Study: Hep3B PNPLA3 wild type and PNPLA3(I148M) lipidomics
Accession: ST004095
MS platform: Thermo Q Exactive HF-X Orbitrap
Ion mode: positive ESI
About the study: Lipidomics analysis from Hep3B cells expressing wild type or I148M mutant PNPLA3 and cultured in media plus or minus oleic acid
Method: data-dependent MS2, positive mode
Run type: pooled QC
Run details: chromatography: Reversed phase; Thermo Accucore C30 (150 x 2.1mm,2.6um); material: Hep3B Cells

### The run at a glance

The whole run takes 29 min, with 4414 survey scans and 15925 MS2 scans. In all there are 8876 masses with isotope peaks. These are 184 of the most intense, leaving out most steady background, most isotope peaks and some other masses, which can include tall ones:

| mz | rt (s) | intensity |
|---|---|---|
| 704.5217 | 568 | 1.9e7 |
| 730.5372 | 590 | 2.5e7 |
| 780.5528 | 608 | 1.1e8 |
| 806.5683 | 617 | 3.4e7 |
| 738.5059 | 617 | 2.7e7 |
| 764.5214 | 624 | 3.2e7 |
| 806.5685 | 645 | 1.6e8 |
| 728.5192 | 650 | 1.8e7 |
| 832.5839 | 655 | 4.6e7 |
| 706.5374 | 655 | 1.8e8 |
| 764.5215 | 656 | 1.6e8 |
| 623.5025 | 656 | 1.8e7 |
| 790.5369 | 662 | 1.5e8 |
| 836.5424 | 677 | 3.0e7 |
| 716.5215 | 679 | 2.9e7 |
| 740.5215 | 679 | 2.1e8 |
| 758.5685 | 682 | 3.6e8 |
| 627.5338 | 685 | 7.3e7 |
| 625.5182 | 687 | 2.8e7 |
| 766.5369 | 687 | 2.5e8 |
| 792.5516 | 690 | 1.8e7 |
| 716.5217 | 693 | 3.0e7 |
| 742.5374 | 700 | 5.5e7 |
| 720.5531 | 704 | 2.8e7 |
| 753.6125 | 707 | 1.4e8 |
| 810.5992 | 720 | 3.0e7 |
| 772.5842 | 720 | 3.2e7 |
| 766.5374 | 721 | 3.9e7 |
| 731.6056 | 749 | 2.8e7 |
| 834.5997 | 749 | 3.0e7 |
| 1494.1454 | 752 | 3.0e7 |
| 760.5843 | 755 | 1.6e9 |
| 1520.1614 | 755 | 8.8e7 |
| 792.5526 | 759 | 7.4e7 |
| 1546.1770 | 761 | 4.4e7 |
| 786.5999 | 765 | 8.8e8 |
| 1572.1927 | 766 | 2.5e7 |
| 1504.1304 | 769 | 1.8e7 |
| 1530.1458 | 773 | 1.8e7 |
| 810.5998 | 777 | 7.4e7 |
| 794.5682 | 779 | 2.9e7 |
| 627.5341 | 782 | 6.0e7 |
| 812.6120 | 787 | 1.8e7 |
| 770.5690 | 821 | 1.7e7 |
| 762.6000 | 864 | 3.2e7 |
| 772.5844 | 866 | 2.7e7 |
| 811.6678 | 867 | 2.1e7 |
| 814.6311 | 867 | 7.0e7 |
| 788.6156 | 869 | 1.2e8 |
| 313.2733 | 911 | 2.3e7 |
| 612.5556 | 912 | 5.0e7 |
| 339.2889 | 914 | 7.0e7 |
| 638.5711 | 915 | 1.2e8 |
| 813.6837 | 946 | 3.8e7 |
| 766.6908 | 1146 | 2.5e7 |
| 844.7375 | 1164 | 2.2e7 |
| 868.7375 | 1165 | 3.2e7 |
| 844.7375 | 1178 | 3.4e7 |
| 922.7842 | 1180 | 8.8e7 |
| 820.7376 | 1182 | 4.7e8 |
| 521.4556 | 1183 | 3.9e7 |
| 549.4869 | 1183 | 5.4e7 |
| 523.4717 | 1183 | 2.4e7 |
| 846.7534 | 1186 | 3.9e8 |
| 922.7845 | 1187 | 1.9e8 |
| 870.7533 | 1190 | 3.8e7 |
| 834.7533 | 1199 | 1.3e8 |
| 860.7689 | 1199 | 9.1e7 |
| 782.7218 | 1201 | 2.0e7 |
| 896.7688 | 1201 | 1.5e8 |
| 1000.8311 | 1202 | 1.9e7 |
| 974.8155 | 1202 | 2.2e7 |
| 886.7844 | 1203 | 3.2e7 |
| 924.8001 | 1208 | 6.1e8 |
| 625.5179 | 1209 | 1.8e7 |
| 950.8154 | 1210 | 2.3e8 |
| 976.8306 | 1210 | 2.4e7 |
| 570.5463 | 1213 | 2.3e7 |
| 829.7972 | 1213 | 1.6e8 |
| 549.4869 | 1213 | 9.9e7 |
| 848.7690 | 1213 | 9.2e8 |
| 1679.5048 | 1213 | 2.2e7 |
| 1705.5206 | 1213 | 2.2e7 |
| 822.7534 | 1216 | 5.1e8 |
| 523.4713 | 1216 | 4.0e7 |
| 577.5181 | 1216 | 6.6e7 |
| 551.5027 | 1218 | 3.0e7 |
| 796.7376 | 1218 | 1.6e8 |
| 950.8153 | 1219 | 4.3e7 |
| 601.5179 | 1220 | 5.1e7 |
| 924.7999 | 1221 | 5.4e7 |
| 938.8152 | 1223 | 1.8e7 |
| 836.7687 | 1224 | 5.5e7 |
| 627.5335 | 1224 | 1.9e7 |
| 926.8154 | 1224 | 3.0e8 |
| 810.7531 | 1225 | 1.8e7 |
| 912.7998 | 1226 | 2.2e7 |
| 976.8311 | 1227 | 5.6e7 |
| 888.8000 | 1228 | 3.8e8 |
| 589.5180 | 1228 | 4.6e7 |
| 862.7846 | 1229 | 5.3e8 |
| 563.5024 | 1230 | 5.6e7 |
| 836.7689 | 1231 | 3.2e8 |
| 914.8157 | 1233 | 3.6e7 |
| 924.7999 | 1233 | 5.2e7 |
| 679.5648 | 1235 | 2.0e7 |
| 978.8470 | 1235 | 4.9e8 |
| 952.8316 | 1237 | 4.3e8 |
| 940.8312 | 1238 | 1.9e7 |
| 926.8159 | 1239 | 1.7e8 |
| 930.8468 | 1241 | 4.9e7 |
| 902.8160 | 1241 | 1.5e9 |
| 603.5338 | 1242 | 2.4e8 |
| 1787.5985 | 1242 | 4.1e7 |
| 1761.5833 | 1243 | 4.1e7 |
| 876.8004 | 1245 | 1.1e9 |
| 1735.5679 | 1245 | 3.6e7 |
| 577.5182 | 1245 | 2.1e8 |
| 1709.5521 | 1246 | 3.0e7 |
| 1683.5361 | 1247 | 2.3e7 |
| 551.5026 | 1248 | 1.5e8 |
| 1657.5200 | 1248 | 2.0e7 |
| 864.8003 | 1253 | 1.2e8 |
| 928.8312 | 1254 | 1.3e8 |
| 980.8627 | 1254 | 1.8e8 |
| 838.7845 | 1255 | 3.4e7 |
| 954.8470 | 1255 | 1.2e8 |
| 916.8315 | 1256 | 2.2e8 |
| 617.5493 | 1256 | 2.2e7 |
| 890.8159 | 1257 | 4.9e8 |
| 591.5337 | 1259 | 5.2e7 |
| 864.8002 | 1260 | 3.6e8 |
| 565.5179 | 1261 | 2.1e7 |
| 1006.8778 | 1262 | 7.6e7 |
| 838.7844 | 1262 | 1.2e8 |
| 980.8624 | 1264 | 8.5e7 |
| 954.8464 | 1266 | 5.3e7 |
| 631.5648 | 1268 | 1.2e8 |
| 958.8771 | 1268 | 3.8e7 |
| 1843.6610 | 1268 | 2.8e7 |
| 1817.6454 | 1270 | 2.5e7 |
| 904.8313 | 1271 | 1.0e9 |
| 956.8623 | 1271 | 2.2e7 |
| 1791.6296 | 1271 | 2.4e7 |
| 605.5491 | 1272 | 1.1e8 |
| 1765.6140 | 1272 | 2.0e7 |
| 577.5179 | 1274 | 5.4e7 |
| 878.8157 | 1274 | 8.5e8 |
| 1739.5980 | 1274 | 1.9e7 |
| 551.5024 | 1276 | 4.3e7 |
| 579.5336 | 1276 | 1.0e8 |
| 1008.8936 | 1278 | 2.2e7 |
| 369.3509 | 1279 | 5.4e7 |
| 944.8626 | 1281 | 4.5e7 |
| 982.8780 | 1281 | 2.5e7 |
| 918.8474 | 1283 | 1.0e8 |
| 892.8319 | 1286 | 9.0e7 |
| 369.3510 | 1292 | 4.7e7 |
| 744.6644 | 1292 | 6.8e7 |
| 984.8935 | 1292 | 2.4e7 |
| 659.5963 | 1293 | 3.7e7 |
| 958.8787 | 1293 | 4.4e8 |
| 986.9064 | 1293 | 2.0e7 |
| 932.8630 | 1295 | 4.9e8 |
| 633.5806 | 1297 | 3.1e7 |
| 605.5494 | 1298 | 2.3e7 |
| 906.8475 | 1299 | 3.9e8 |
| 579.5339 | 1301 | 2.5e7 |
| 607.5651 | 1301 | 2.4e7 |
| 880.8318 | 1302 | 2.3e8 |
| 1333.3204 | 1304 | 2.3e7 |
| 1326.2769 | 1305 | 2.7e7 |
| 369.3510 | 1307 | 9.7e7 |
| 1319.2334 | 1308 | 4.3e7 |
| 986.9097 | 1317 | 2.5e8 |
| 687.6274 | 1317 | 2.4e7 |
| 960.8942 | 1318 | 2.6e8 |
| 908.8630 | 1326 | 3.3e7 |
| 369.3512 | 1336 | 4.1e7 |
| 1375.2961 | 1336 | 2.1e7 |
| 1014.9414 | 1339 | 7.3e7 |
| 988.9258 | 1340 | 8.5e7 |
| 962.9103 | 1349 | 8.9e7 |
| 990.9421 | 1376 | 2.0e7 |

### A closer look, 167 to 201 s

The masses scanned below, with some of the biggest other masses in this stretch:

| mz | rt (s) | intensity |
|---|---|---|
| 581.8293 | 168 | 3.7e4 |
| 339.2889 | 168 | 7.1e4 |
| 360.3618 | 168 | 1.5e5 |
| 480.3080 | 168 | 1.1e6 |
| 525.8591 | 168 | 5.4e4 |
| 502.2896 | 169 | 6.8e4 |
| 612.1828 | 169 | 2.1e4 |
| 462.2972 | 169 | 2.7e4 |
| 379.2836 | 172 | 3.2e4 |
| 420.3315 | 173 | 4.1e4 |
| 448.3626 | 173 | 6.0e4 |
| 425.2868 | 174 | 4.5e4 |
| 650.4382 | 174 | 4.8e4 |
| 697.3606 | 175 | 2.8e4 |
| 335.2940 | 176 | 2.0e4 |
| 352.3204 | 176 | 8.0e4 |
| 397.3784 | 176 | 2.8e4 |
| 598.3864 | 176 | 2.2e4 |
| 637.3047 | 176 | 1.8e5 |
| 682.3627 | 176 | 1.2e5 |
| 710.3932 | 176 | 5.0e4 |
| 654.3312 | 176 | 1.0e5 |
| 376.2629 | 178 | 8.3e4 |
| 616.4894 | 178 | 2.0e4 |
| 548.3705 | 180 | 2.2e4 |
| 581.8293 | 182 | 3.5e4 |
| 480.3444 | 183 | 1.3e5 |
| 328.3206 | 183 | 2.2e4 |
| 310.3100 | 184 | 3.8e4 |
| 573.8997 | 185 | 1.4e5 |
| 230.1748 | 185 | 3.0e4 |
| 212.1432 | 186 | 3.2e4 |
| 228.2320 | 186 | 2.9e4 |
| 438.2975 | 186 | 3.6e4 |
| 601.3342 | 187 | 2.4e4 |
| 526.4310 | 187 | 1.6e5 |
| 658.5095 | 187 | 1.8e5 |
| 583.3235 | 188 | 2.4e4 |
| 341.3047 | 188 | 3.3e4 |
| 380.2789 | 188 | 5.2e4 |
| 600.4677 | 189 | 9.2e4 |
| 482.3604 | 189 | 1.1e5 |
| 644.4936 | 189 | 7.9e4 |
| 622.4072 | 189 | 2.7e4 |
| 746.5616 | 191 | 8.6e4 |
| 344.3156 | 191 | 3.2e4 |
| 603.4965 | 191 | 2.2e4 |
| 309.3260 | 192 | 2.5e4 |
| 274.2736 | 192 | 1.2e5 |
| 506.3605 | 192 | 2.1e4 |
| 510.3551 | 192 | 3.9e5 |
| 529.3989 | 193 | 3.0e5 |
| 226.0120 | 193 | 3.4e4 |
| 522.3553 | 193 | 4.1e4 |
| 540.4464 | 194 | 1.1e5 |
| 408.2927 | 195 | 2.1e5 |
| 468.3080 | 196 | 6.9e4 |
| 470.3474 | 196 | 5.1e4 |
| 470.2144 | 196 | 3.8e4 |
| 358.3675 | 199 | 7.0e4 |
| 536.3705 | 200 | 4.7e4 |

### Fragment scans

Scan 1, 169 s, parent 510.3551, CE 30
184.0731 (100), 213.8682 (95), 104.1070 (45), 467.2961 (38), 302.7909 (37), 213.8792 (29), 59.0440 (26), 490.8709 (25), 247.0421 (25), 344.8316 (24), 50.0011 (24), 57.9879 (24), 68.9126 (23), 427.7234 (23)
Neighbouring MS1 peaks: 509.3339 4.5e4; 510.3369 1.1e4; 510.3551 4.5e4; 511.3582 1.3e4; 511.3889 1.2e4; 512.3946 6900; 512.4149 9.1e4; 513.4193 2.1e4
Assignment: Assigned product ions: 184.0731 C5H15NO4P+, 104.1070 C5H14NO+. [M+H]+ of LPC 17:0, C25H52NO7P (rule-based lipid annotation). The spectrum gives chain length, not branching or attachment site.

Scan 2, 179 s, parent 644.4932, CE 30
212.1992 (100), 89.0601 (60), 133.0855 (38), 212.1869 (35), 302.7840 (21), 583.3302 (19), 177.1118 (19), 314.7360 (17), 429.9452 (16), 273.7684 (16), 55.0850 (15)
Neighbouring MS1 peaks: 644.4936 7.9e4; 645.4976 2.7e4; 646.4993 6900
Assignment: Fragments: 133.0855 C6H13O3+, 89.0601 C4H9O2+. Ion C32H70NO11+, likely [M+NH4]+ of C32H66O11; structure open.

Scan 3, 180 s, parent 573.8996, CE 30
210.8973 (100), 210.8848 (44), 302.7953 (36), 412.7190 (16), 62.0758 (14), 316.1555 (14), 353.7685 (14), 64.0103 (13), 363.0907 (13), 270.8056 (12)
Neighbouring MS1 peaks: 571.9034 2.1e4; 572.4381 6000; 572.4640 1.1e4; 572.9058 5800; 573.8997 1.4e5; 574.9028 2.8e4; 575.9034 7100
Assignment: Likely inorganic or metal-containing ion.

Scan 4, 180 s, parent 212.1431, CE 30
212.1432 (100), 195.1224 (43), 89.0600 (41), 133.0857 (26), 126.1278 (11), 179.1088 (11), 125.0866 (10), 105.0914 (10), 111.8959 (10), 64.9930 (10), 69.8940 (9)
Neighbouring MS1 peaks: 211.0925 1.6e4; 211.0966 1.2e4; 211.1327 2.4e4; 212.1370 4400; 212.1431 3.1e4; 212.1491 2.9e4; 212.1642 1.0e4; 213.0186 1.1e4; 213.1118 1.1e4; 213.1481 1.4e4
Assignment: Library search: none. No formula scored well. The spectrum may be mixed.

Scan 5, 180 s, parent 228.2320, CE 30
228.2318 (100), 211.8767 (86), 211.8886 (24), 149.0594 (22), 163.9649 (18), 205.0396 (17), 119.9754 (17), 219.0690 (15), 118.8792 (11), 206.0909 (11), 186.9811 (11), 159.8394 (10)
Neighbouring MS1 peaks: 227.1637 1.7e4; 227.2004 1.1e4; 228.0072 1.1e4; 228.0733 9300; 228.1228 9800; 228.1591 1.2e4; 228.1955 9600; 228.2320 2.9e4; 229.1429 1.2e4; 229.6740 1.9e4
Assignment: Tentative composition C14H30NO+. The call may need more than this one scan. Some main peaks are unassigned, so the spectrum may be mixed. The spectrum may be mixed.

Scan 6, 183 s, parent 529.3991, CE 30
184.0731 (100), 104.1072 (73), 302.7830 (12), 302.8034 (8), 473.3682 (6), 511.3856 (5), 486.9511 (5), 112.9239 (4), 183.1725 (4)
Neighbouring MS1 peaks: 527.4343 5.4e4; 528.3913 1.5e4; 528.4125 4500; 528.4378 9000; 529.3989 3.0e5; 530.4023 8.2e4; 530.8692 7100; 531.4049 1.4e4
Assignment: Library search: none. Formula candidates: C32H53N2O4+ 0.86.

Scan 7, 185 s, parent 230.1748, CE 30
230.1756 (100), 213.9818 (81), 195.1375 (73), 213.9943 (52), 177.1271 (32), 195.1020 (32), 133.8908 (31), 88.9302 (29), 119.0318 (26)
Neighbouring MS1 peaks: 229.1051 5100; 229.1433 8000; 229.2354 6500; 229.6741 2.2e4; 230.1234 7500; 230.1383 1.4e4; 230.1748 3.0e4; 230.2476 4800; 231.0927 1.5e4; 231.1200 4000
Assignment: Fragment formulas: 195.1375 C12H19O2+, 177.1271 C12H17O+. Tentative composition C12H24NO3+.

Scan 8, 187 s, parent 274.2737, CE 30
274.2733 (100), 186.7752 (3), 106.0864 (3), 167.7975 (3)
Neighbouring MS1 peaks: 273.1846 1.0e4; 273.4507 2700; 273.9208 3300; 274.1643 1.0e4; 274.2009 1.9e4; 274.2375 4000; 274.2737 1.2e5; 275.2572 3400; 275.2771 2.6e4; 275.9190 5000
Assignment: Tentative composition C16H36NO2+. A better scan would help confirm this.

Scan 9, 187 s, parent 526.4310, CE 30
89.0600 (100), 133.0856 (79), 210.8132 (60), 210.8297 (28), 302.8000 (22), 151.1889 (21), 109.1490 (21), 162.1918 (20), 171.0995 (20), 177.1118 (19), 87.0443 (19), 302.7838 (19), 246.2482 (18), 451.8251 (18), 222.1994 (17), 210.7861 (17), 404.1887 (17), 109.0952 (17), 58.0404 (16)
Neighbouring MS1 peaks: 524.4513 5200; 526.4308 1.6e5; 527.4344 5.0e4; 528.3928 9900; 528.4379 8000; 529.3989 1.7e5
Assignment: Tentative composition C27H60NO8+. The call may need more than this one scan. Some main peaks are unassigned, so the spectrum may be mixed.

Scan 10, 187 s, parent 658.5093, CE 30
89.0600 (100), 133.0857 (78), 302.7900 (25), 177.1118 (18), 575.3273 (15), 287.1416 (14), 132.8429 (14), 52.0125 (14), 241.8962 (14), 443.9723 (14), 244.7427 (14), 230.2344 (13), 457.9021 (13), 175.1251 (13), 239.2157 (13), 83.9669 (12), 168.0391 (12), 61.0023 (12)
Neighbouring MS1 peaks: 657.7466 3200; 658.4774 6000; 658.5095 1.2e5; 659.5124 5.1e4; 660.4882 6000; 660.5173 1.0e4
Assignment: Tentative composition C33H72NO11+. The call may need more than this one scan.

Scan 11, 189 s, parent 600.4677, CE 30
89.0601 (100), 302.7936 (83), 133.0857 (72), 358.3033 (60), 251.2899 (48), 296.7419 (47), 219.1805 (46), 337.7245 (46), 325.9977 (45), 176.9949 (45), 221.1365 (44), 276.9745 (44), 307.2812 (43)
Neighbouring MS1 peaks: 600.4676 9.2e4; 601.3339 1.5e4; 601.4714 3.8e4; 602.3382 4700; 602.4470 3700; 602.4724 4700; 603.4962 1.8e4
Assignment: Peaks explained: 133.0857 C6H13O3+, 89.0601 C4H9O2+. Polidocanol, CCCCCCCCCCCCOCCOCCOCCOCCOCCOCCOCCOCCOCCO or a close isomer (C30H62O10, [M+NH4]+). Some main peaks are unassigned, so the spectrum may be mixed.

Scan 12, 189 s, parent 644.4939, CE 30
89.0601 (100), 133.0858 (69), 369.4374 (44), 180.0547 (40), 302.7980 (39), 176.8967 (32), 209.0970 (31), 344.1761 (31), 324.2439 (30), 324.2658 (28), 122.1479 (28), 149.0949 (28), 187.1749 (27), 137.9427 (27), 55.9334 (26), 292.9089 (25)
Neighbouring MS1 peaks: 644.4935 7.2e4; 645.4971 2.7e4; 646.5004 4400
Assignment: Tentative composition C32H70NO11+.

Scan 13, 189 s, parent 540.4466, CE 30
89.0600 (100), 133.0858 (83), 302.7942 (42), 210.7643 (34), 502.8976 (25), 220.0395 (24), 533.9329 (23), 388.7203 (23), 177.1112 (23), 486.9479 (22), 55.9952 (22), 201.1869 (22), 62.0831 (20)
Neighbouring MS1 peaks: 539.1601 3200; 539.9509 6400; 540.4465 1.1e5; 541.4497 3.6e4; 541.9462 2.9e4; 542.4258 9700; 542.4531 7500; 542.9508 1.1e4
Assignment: Ion formula C28H62NO8+; adduct and structure open. A better scan would help confirm this. Some main peaks are unassigned, so the spectrum may be mixed.

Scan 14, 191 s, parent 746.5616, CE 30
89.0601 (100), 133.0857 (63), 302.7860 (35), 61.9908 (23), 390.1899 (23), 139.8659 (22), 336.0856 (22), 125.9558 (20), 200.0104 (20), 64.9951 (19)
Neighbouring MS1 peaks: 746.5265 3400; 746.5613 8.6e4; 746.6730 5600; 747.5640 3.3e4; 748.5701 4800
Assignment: Peaks explained: 133.0857 C6H13O3+, 89.0601 C4H9O2+. Tentative composition C37H80NO13+.
Structure candidates for C37H76O13 [M+NH4]+, most likely first: CCCCCCCCCCCCCOCCOCCOCCOCCOCCOCCOCCOCCOCCOCCOCCOCCO: 0.16; none of these: 0.84

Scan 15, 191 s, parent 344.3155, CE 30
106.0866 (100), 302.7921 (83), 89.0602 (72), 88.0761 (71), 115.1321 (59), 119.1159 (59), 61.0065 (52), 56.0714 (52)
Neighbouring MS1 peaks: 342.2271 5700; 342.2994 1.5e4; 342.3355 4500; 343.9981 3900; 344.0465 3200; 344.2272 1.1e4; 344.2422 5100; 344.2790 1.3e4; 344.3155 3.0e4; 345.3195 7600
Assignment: Assigned product ions: 106.0866 C4H12NO2+, 88.0761 C4H10NO+. Ion formula C20H42NO3+; adduct and structure open.
Structure candidates for C20H41NO3 [M+H]+, most likely first: N-[2-(2-hydroxyethoxy)ethyl]hexadecanamide, CCCCCCCCCCCCCCCC(=O)NCCOCCO: 0.16; N,N-bis(2-hydroxyethyl)hexadecanamide, CCCCCCCCCCCCCCCC(=O)N(CCO)CCO: 0.07; none of these: 0.77

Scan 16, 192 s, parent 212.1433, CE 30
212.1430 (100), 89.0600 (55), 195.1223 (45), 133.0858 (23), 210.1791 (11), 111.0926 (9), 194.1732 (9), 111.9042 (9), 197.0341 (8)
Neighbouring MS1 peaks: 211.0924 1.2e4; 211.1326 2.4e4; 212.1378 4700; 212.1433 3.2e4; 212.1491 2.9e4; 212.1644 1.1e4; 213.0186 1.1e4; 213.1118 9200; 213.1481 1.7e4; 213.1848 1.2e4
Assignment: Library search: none. No formula scored well. The spectrum may be mixed.

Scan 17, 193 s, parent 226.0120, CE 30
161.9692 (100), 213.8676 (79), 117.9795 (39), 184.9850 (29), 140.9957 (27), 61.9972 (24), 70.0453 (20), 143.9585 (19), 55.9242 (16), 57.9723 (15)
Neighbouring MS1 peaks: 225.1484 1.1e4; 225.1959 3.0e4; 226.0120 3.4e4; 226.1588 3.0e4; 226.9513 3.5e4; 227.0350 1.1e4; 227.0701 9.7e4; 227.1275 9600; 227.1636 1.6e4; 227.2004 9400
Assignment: Likely inorganic or metal-containing ion. The spectrum may be mixed.

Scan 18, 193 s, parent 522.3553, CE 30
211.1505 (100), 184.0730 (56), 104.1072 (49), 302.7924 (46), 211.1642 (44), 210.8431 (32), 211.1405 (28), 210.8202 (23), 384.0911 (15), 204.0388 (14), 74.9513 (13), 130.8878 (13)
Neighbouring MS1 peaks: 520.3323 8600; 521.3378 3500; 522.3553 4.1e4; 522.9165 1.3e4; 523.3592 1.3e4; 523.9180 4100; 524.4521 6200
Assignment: Peaks explained: 184.0730 C5H15NO4P+, 104.1072 C5H14NO+. [M+H]+ of LPC 18:1, C26H52NO7P (rule-based lipid annotation).

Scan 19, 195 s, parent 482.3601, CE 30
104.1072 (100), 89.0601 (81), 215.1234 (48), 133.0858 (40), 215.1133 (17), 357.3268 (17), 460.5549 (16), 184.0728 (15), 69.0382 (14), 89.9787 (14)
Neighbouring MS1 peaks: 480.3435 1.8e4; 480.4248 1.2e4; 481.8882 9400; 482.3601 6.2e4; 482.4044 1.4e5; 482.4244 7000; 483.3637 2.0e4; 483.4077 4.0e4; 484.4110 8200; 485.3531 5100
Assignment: Assigned product ions: 184.0728 C5H15NO4P+, 104.1072 C5H14NO+. Ion C24H53NO6P+, likely [M+H]+ of C24H52NO6P; structure open. Class: Glycerophospholipids. The spectrum may be mixed.

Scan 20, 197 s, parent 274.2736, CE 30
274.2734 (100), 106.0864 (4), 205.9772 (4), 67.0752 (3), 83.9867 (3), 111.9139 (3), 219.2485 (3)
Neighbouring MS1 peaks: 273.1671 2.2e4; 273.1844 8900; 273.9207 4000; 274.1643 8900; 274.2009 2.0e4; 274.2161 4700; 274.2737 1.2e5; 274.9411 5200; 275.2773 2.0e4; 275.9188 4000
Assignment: Tentative composition C16H36NO2+.

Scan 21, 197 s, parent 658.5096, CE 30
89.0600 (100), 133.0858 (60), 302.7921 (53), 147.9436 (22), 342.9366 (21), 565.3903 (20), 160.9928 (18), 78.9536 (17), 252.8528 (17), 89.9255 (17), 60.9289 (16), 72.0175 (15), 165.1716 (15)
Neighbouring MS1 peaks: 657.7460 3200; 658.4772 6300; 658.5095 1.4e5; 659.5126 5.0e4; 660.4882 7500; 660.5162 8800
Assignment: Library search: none. No formula scored well.

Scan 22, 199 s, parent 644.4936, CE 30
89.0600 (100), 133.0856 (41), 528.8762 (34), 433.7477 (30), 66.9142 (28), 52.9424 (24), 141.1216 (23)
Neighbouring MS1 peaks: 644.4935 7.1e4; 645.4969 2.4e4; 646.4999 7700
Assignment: Fragment formulas: 133.0856 C6H13O3+, 89.0600 C4H9O2+. Tentatively CCCCCCCCCCCCOCCOCCOCCOCCOCCOCCOCCOCCOCCOCCO or a related isomer (C32H66O11, [M+NH4]+).

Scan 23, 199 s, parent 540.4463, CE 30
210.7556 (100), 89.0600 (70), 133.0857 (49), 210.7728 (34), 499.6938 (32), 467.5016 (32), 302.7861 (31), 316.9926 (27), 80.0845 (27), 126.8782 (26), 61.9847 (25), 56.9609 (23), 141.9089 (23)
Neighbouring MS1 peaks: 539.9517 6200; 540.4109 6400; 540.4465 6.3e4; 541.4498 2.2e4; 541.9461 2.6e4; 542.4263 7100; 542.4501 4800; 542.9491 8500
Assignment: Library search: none. No formula scored well.

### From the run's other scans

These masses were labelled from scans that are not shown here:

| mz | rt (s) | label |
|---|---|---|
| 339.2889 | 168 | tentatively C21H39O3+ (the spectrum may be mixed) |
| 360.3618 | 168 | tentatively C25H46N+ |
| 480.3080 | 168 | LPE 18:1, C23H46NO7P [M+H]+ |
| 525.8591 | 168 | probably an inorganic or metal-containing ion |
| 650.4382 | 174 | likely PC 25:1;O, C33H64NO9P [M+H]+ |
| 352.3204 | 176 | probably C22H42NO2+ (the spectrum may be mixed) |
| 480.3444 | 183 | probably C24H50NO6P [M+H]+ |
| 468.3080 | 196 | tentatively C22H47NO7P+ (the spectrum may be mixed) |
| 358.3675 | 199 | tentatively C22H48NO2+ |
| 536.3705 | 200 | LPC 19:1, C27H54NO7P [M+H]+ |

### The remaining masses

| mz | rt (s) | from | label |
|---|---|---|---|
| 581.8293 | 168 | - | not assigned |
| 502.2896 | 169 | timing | probably [M+Na]+ of the molecule that gives 480.3080 (LPE 18:1) |
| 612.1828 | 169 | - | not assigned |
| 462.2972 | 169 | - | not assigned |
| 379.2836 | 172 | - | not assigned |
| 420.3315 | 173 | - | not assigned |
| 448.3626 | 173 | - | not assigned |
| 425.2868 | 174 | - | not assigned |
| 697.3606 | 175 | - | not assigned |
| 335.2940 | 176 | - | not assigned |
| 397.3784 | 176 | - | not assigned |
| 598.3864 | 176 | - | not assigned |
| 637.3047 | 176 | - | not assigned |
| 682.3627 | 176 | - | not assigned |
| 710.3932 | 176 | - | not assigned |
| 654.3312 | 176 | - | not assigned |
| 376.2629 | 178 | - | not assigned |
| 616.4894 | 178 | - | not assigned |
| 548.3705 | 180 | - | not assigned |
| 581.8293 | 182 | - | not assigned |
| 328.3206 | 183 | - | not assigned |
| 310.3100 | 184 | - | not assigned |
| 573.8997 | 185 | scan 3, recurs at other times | probably an inorganic or metal-containing ion (perhaps background, or a peak's tail) |
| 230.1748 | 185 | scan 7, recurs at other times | tentatively C12H24NO3+ (perhaps background, or a peak's tail) |
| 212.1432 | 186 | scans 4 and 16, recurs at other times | not assigned (perhaps background, or a peak's tail) |
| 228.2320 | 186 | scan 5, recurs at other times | tentatively C14H30NO+ (the spectrum may be mixed) (perhaps background, or a peak's tail) |
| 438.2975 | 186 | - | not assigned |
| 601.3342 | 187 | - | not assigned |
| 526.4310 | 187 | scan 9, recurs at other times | tentatively C27H60NO8+ (the spectrum may be mixed) (perhaps background, or a peak's tail) |
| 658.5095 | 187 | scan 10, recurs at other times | tentatively C33H72NO11+ (perhaps background, or a peak's tail) |
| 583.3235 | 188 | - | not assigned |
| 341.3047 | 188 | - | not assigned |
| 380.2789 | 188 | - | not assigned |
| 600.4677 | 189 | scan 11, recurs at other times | likely Polidocanol or an isomer, C30H62O10 [M+NH4]+ (the spectrum may be mixed), usually a lab contaminant (perhaps background, or a peak's tail) |
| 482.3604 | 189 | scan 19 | probably C24H52NO6P [M+H]+ (the spectrum may be mixed) |
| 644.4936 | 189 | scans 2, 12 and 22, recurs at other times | tentatively CCCCCCCCCCCCOCCOCCOCCOCCOCCOCCOCCOCCOCCOCCO or an isomer, C32H66O11 [M+NH4]+, usually a lab contaminant (perhaps background, or a peak's tail) |
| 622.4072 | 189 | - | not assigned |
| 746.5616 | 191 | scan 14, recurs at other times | tentatively C37H80NO13+ (perhaps background, or a peak's tail) |
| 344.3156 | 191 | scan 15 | C20H42NO3+ |
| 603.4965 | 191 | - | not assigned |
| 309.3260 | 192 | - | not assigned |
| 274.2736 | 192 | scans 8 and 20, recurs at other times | tentatively C16H36NO2+ (perhaps background, or a peak's tail) |
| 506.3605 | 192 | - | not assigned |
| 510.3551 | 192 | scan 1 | LPC 17:0, C25H52NO7P [M+H]+ |
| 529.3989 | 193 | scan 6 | not assigned |
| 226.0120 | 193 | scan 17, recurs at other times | probably an inorganic or metal-containing ion (perhaps background, or a peak's tail) |
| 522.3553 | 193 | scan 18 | LPC 18:1, C26H52NO7P [M+H]+ |
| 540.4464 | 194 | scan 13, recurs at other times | probably C28H62NO8+ (the spectrum may be mixed) (perhaps background, or a peak's tail) |
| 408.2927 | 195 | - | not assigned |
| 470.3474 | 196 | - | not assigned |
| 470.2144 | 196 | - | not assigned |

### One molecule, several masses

- At 168 s, 2 masses probably come from one molecule, LPE 18:1 (C23H46NO7P): 480.3080 [M+H]+ and 502.2896 [M+Na]+.